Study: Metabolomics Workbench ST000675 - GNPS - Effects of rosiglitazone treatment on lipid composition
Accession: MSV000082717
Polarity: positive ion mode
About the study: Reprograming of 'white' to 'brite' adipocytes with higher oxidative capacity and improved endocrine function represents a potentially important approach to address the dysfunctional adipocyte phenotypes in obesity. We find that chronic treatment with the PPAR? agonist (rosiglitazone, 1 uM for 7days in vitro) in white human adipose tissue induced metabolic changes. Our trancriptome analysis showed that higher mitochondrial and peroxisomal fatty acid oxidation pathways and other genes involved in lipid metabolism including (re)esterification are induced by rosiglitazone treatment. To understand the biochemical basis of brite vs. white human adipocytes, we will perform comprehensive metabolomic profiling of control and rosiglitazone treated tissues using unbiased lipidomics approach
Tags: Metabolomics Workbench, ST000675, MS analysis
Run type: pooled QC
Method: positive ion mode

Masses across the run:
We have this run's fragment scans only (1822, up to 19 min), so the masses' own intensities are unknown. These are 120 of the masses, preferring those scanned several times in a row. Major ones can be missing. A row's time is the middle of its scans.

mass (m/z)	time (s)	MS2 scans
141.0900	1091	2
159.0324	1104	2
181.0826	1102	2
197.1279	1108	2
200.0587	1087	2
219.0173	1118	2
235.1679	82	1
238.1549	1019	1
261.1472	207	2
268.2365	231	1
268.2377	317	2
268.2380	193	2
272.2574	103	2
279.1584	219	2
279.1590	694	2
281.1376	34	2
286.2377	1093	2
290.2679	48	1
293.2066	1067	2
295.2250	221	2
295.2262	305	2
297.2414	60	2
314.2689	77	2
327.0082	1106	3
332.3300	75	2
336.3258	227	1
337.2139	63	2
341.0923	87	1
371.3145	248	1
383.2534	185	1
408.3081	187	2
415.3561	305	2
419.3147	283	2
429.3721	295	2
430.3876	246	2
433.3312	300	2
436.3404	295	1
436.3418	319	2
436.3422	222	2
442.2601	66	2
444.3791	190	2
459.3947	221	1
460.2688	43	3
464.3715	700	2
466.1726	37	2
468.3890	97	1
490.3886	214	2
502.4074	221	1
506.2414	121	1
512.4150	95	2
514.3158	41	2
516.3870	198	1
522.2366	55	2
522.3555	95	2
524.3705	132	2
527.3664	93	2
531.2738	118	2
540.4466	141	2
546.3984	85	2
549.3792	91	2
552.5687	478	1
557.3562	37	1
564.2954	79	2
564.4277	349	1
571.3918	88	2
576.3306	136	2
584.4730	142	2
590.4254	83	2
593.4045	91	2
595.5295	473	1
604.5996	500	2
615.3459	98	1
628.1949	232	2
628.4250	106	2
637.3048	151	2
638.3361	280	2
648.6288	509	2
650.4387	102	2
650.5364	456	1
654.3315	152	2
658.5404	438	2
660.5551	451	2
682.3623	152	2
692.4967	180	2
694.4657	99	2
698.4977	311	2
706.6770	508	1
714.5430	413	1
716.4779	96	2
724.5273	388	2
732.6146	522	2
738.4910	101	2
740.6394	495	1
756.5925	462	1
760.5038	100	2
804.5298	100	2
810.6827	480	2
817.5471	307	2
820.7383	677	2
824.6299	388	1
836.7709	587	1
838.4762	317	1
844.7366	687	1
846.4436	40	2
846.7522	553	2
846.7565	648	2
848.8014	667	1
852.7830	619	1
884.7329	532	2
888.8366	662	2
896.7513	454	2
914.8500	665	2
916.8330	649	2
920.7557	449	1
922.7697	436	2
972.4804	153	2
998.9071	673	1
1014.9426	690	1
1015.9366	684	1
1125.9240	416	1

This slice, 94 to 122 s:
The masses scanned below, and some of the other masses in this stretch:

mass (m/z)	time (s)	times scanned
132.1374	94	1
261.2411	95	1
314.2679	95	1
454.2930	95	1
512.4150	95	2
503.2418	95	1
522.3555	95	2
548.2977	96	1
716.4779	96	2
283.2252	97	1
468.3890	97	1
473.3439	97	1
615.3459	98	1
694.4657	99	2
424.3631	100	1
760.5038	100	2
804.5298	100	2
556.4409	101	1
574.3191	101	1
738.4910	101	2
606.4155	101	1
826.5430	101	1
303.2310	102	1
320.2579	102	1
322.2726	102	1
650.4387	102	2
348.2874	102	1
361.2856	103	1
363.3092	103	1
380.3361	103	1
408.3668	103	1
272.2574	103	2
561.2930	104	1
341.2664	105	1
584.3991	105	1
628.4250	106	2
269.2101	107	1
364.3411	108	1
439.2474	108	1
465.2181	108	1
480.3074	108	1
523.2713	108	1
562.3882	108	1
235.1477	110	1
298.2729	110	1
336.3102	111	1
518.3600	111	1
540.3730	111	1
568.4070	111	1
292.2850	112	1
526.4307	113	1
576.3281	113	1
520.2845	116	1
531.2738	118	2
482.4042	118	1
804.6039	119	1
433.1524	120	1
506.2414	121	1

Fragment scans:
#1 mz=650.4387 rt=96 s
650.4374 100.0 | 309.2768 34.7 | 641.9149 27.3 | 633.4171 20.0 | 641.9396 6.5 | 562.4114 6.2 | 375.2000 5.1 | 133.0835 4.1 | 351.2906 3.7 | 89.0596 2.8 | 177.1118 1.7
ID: Precursor loses NH3 to 633.4171. Small ions: 89.0596 C4H9O2+.

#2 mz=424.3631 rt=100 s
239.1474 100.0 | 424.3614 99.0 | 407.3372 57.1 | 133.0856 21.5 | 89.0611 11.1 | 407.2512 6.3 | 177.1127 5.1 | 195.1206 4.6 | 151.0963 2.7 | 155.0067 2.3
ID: [M+NH4]+ of C22H46O6; probably Laureth-5, CCCCCCCCCCCCOCCOCCOCCOCCOCCO or a near isomer. (p = 0.78). Likely class: Organooxygen compounds.
Peak assignments:
m/z 239.1474 C10H23O6+
m/z 407.3372 C22H47O6+ loss of NH3
m/z 424.3614 C22H50NO6+ precursor

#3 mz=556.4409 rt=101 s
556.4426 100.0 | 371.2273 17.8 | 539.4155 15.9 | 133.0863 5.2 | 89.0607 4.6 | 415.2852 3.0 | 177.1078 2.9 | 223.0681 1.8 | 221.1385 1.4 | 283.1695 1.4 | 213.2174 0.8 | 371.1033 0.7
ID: [M+NH4]+ of C28H58O9; a weak lead is Octaethylene glycol monododecyl ether, CCCCCCCCCCCCOCCOCCOCCOCCOCCOCCOCCOCCO or something close to it. (p = 0.70). Likely class: Organooxygen compounds.
Peak assignments:
m/z 89.0607 C4H9O2+
m/z 133.0863 C6H13O3+
m/z 221.1385 C10H21O5+
m/z 371.2273 C16H35O9+
m/z 539.4155 C28H59O9+ loss of NH3
m/z 556.4426 C28H62NO9+ precursor

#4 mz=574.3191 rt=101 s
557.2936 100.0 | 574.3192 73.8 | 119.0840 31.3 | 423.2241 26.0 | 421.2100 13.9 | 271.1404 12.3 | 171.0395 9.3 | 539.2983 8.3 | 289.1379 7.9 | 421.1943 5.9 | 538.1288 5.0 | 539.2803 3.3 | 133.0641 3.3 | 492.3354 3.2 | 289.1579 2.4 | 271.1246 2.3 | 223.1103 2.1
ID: Precursor loses NH3 to 557.2936. Small ions: 171.0395 C6H7N2O4+.

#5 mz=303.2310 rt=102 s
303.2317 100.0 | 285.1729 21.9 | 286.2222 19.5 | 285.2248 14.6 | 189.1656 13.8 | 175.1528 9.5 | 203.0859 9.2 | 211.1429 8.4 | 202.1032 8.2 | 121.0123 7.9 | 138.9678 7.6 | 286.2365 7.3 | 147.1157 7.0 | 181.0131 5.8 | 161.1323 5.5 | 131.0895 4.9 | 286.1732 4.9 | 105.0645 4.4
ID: Ion C20H31O2+, likely [M+H]+ of C20H30O2; structure open.

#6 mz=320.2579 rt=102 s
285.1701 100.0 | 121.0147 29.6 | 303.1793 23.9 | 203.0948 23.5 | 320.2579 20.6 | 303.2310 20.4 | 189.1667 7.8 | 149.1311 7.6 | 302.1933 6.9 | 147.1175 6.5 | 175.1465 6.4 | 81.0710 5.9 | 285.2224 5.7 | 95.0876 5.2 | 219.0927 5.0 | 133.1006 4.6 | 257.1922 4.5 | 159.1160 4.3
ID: Elutes with scan 5, and the two masses fit one molecule, C20H30O2, as [M+H]+ there and [M+NH4]+ here. So this ion is probably C20H34NO2+.

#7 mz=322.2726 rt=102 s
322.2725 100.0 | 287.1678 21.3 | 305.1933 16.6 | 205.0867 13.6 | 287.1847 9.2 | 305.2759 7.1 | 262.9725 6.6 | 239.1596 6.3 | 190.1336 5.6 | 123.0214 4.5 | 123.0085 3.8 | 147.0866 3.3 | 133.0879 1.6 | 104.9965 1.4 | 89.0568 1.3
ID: Composition C20H36NO2+; not identified further. This scan alone may not settle the call.

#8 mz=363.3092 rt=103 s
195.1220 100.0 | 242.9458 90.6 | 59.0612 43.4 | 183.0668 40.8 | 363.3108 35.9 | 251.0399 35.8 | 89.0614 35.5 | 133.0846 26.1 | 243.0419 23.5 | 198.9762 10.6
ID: [M+H]+ of C20H42O5; a weak lead is 3,6,9,12-Tetraoxatetracosan-1-ol, CCCCCCCCCCCCOCCOCCOCCOCCO or something close to it.

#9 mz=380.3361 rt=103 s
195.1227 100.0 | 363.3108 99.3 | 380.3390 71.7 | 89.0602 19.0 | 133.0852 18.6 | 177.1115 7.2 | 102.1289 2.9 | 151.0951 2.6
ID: Comes out with scan 8, and together they fit one molecule, C20H42O5, as [M+H]+ there and [M+NH4]+ here. [M+NH4]+ of C20H42O5; probably 3,6,9,12-Tetraoxatetracosan-1-ol, CCCCCCCCCCCCOCCOCCOCCOCCO or a near isomer. (p = 0.79). Likely class: Organooxygen compounds.
Peak assignments:
m/z 195.1227 C8H19O5+
m/z 363.3108 C20H43O5+ loss of NH3
m/z 380.3390 C20H46NO5+ precursor

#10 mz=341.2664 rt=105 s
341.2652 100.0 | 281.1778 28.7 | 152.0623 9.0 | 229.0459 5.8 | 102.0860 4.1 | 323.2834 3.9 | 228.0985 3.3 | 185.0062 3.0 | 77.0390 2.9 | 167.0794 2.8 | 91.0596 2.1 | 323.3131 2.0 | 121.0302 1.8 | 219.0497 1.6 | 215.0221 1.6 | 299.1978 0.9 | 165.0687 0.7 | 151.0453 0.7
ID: Composition C18H38NaO4+; not identified further. This ion alone may not settle the call.

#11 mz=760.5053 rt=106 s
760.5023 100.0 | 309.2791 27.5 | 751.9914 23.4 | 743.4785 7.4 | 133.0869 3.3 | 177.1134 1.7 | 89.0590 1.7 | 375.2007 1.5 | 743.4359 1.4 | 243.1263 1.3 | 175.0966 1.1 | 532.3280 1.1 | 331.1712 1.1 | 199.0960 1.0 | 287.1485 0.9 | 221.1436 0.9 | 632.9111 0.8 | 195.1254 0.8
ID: Ion formula probably C36H74NO15+. This spectrum alone may not be enough to confirm it. (p = 0.51).
Peak assignments:
m/z 89.0590 C4H9O2+
m/z 133.0869 C6H13O3+
m/z 177.1134 C8H17O4+
m/z 309.2791 C20H37O2+
m/z 375.2007 C18H31O8+
m/z 743.4785 C36H71O15+ loss of NH3
m/z 760.5023 C36H74NO15+ precursor

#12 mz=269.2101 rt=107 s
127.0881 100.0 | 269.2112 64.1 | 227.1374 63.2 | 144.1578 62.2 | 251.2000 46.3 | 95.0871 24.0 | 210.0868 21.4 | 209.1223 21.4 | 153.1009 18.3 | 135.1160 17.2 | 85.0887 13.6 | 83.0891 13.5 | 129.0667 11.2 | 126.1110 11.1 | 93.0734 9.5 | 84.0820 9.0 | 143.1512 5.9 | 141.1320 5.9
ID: Precursor loses H2O to 251.2000.

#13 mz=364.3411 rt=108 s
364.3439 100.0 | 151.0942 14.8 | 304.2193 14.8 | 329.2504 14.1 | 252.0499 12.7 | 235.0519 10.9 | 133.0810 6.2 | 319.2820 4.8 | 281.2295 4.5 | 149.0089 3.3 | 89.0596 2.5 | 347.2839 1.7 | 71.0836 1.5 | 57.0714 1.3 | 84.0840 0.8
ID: Ion formula probably C20H46NO4+. This spectrum alone may not be enough to confirm it.

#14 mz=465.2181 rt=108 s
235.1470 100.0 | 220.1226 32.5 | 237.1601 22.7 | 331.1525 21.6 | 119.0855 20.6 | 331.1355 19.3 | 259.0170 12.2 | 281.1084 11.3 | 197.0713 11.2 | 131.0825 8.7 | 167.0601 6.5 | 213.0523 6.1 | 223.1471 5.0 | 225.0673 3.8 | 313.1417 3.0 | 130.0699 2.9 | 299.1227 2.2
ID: Small ions: 119.0855 C9H11+. Formula candidates: C18H33N4O10+, score 0.11.

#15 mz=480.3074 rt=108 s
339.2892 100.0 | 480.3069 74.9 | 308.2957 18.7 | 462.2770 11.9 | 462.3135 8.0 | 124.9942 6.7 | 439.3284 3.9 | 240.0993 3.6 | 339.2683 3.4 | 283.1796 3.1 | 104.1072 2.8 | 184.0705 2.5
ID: LPE 18:1, C23H46NO7P, [M+H]+; lysophosphatidylethanolamine by its class-specific fragments.
Peak assignments:
m/z 308.2957 C20H38NO+
m/z 339.2892 C21H39O3+
m/z 480.3069 C23H47NO7P+ precursor

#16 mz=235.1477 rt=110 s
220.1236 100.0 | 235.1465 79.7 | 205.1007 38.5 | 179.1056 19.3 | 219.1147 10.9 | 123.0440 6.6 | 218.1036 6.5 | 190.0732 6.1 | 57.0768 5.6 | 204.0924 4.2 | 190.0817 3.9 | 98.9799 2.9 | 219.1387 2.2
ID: Formula candidates: C18H19+, score 0.93.

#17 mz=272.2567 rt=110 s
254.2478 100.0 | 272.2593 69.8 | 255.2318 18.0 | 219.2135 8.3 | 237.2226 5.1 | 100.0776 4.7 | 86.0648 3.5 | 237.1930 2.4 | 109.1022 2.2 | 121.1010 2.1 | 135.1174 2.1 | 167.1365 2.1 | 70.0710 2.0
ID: Ion formula probably C16H34NO2+. (p = 0.80).
Peak assignments:
m/z 237.2226 C16H29O+ loss of H2O + NH3
m/z 254.2478 C16H32NO+ loss of H2O
m/z 255.2318 C16H31O2+ loss of NH3
m/z 272.2593 C16H34NO2+ precursor

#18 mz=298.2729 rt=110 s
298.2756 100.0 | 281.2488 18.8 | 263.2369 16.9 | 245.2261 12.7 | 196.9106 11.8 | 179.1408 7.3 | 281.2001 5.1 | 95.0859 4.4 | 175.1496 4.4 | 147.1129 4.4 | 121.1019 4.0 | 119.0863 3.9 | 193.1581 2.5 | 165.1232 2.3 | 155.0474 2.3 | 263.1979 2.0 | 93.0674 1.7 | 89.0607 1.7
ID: Composition C18H36NO2+; not identified further. (p = 0.95).
Peak assignments:
m/z 95.0859 C7H11+
m/z 119.0863 C9H11+
m/z 121.1019 C9H13+
m/z 245.2261 C18H29+ loss of 2 H2O + NH3
m/z 263.2369 C18H31O+ loss of H2O + NH3
m/z 281.2488 C18H33O2+ loss of NH3
m/z 298.2756 C18H36NO2+ precursor

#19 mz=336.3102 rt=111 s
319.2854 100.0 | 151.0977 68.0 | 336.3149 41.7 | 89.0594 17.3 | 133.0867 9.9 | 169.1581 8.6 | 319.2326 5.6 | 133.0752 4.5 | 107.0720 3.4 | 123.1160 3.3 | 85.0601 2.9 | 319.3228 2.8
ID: [M+NH4]+ of C18H38O4; probably Triethylene Glycol Monododecyl Ether, CCCCCCCCCCCCOCCOCCOCCO or a near isomer. (p = 0.79). Likely class: Organooxygen compounds.
Peak assignments:
m/z 151.0977 C6H15O4+
m/z 169.1581 C11H21O+
m/z 319.2854 C18H39O4+ loss of NH3
m/z 336.3149 C18H42NO4+ precursor

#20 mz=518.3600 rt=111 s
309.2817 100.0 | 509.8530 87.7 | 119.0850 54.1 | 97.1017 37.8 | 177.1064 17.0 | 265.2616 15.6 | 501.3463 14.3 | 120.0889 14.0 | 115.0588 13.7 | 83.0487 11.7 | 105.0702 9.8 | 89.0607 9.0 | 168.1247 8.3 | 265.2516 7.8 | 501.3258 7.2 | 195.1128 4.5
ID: Small ions: 105.0702 C8H9+, 97.1017 C7H13+, 89.0607 C4H9O2+.

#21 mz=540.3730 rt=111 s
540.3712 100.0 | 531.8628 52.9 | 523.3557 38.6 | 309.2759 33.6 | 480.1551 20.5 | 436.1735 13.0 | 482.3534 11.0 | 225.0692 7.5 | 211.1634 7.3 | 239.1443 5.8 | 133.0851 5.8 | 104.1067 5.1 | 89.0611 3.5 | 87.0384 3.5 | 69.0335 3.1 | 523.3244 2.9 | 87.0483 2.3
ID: Small ions: 104.1067 C5H14NO+, 89.0611 C4H9O2+.

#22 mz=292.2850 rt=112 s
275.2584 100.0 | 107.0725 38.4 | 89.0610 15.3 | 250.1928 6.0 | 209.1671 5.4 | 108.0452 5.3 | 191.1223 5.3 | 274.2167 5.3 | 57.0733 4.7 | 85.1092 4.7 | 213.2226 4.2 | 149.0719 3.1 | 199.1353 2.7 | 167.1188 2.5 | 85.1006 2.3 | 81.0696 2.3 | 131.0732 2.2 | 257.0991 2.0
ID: [M+NH4]+ of C16H34O3; a weak lead is 2-(2-dodecoxyethoxy)ethanol, CCCCCCCCCCCCOCCOCCO or something close to it. (p = 0.67). Likely class: Organooxygen compounds.
Peak assignments:
m/z 213.2226 C14H29O+
m/z 275.2584 C16H35O3+ loss of NH3

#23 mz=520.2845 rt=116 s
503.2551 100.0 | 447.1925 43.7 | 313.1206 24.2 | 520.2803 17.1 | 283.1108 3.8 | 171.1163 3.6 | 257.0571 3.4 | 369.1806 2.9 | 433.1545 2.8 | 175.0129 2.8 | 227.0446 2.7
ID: Formula candidates: C27H42N3O5S+, score 0.35.

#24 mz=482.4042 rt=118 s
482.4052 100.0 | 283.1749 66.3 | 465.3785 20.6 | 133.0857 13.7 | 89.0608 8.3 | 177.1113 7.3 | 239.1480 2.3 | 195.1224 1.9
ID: Ion C25H56NO7+, likely [M+NH4]+ of C25H52O7; structure open. (p = 0.94). Likely class: Organooxygen compounds.
Chance of each structure for C25H52O7 [M+NH4]+:
CCCCCCCCCCCCCOCCOCCOCCOCCOCCOCCO (22%)
CCCCCCCCCCCC(C)OCCOCCOCCOCCOCCOCCO (in silico) (10%)
other (68%)
Peak assignments:
m/z 283.1749 C12H27O7+
m/z 465.3785 C25H53O7+ loss of NH3
m/z 482.4052 C25H56NO7+ precursor

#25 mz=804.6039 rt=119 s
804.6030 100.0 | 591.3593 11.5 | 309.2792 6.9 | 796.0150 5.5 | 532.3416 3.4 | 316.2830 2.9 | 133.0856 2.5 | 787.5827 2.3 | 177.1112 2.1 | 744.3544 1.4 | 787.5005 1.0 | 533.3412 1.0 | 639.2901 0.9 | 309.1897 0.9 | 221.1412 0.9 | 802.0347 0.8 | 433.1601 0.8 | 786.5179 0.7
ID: Precursor loses NH3 to 787.5827.

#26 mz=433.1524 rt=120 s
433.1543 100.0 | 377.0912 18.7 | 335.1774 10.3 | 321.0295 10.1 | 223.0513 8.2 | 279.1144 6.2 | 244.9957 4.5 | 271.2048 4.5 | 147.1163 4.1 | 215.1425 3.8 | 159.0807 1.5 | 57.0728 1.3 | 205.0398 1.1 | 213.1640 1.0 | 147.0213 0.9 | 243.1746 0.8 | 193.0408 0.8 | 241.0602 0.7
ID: Precursor loses C4H8 to 377.0912, H3PO4 to 335.1774. Formula candidates: C21H26N2O6P+, score 0.10.

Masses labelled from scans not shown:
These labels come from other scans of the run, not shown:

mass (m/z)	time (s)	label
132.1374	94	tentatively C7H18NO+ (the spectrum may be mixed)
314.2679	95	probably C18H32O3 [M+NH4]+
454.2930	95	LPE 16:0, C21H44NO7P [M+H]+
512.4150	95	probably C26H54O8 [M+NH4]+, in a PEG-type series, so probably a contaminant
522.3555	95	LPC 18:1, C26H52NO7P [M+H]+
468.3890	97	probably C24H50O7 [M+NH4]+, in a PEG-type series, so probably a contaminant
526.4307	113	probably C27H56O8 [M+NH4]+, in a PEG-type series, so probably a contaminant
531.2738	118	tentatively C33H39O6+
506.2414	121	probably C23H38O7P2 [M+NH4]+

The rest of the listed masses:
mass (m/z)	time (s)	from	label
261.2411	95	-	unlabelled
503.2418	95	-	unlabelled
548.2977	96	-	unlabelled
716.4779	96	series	probably an ethoxylated polymer, one of a series with steps of C2H4O
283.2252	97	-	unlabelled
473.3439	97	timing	probably [M+Na]+ of the molecule that gives 468.3890 (C24H50O7), in a PEG-type series, so probably a contaminant
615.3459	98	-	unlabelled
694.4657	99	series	probably an ethoxylated polymer, one of a series with steps of C2H4O
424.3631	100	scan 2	likely Laureth-5 or an isomer, C22H46O6 [M+NH4]+, usually a lab contaminant
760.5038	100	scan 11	tentatively C36H74NO15+, in a PEG-type series, so probably a contaminant
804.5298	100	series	probably an ethoxylated polymer, one of a series with steps of C2H4O
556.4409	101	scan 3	tentatively Octaethylene glycol monododecyl ether or an isomer, C28H58O9 [M+NH4]+, usually a lab contaminant
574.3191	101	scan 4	unlabelled
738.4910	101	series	probably an ethoxylated polymer, one of a series with steps of C2H4O
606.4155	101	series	probably an ethoxylated polymer, one of a series with steps of C2H4O
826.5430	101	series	probably an ethoxylated polymer, one of a series with steps of C2H4O
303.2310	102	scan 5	probably C20H30O2 [M+H]+
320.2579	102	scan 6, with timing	probably [M+NH4]+ of the molecule that gives 303.2310 (C20H30O2)
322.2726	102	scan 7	probably C20H36NO2+
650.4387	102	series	probably an ethoxylated polymer, one of a series with steps of C2H4O
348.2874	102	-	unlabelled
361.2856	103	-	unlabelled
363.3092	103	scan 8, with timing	probably [M+H]+ of the molecule that gives 380.3361 (likely 3,6,9,12-Tetraoxatetracosan-1-ol or an isomer), usually a lab contaminant
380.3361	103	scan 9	likely 3,6,9,12-Tetraoxatetracosan-1-ol or an isomer, C20H42O5 [M+NH4]+, usually a lab contaminant
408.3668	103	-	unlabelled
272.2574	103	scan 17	tentatively C16H34NO2+
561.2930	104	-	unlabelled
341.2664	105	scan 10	probably C18H38NaO4+
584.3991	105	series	probably an ethoxylated polymer, one of a series with steps of C2H4O
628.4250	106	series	probably an ethoxylated polymer, one of a series with steps of C2H4O
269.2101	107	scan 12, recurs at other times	unlabelled (perhaps background, or a peak's tail)
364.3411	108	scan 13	tentatively C20H46NO4+
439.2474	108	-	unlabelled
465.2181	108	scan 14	unlabelled
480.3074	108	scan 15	LPE 18:1, C23H46NO7P [M+H]+
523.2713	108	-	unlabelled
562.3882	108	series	probably an ethoxylated polymer, one of a series with steps of C2H4O
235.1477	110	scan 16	unlabelled
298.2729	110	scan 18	C18H36NO2+
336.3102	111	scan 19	likely Triethylene Glycol Monododecyl Ether or an isomer, C18H38O4 [M+NH4]+, usually a lab contaminant
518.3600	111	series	probably an ethoxylated polymer, one of a series with steps of C2H4O
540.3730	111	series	probably an ethoxylated polymer, one of a series with steps of C2H4O
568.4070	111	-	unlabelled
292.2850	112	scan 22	tentatively 2-(2-dodecoxyethoxy)ethanol or an isomer, C16H34O3 [M+NH4]+, usually a lab contaminant
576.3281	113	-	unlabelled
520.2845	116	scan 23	unlabelled
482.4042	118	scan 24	probably C25H52O7 [M+NH4]+, in a PEG-type series, so probably a contaminant
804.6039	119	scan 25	unlabelled
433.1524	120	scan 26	unlabelled

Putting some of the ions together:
- At 97 s, 2 masses probably come from one molecule, C24H50O7, in a PEG-type series, so probably a contaminant: 468.3890 [M+NH4]+ and 473.3439 [M+Na]+.
- At 102 s, 2 masses probably come from one molecule, C20H30O2: 303.2310 [M+H]+ and 320.2579 [M+NH4]+.
- At 103 s, 2 masses probably come from one molecule, likely 3,6,9,12-Tetraoxatetracosan-1-ol or an isomer (C20H42O5), usually a lab contaminant: 380.3361 [M+NH4]+ and 363.3092 [M+H]+.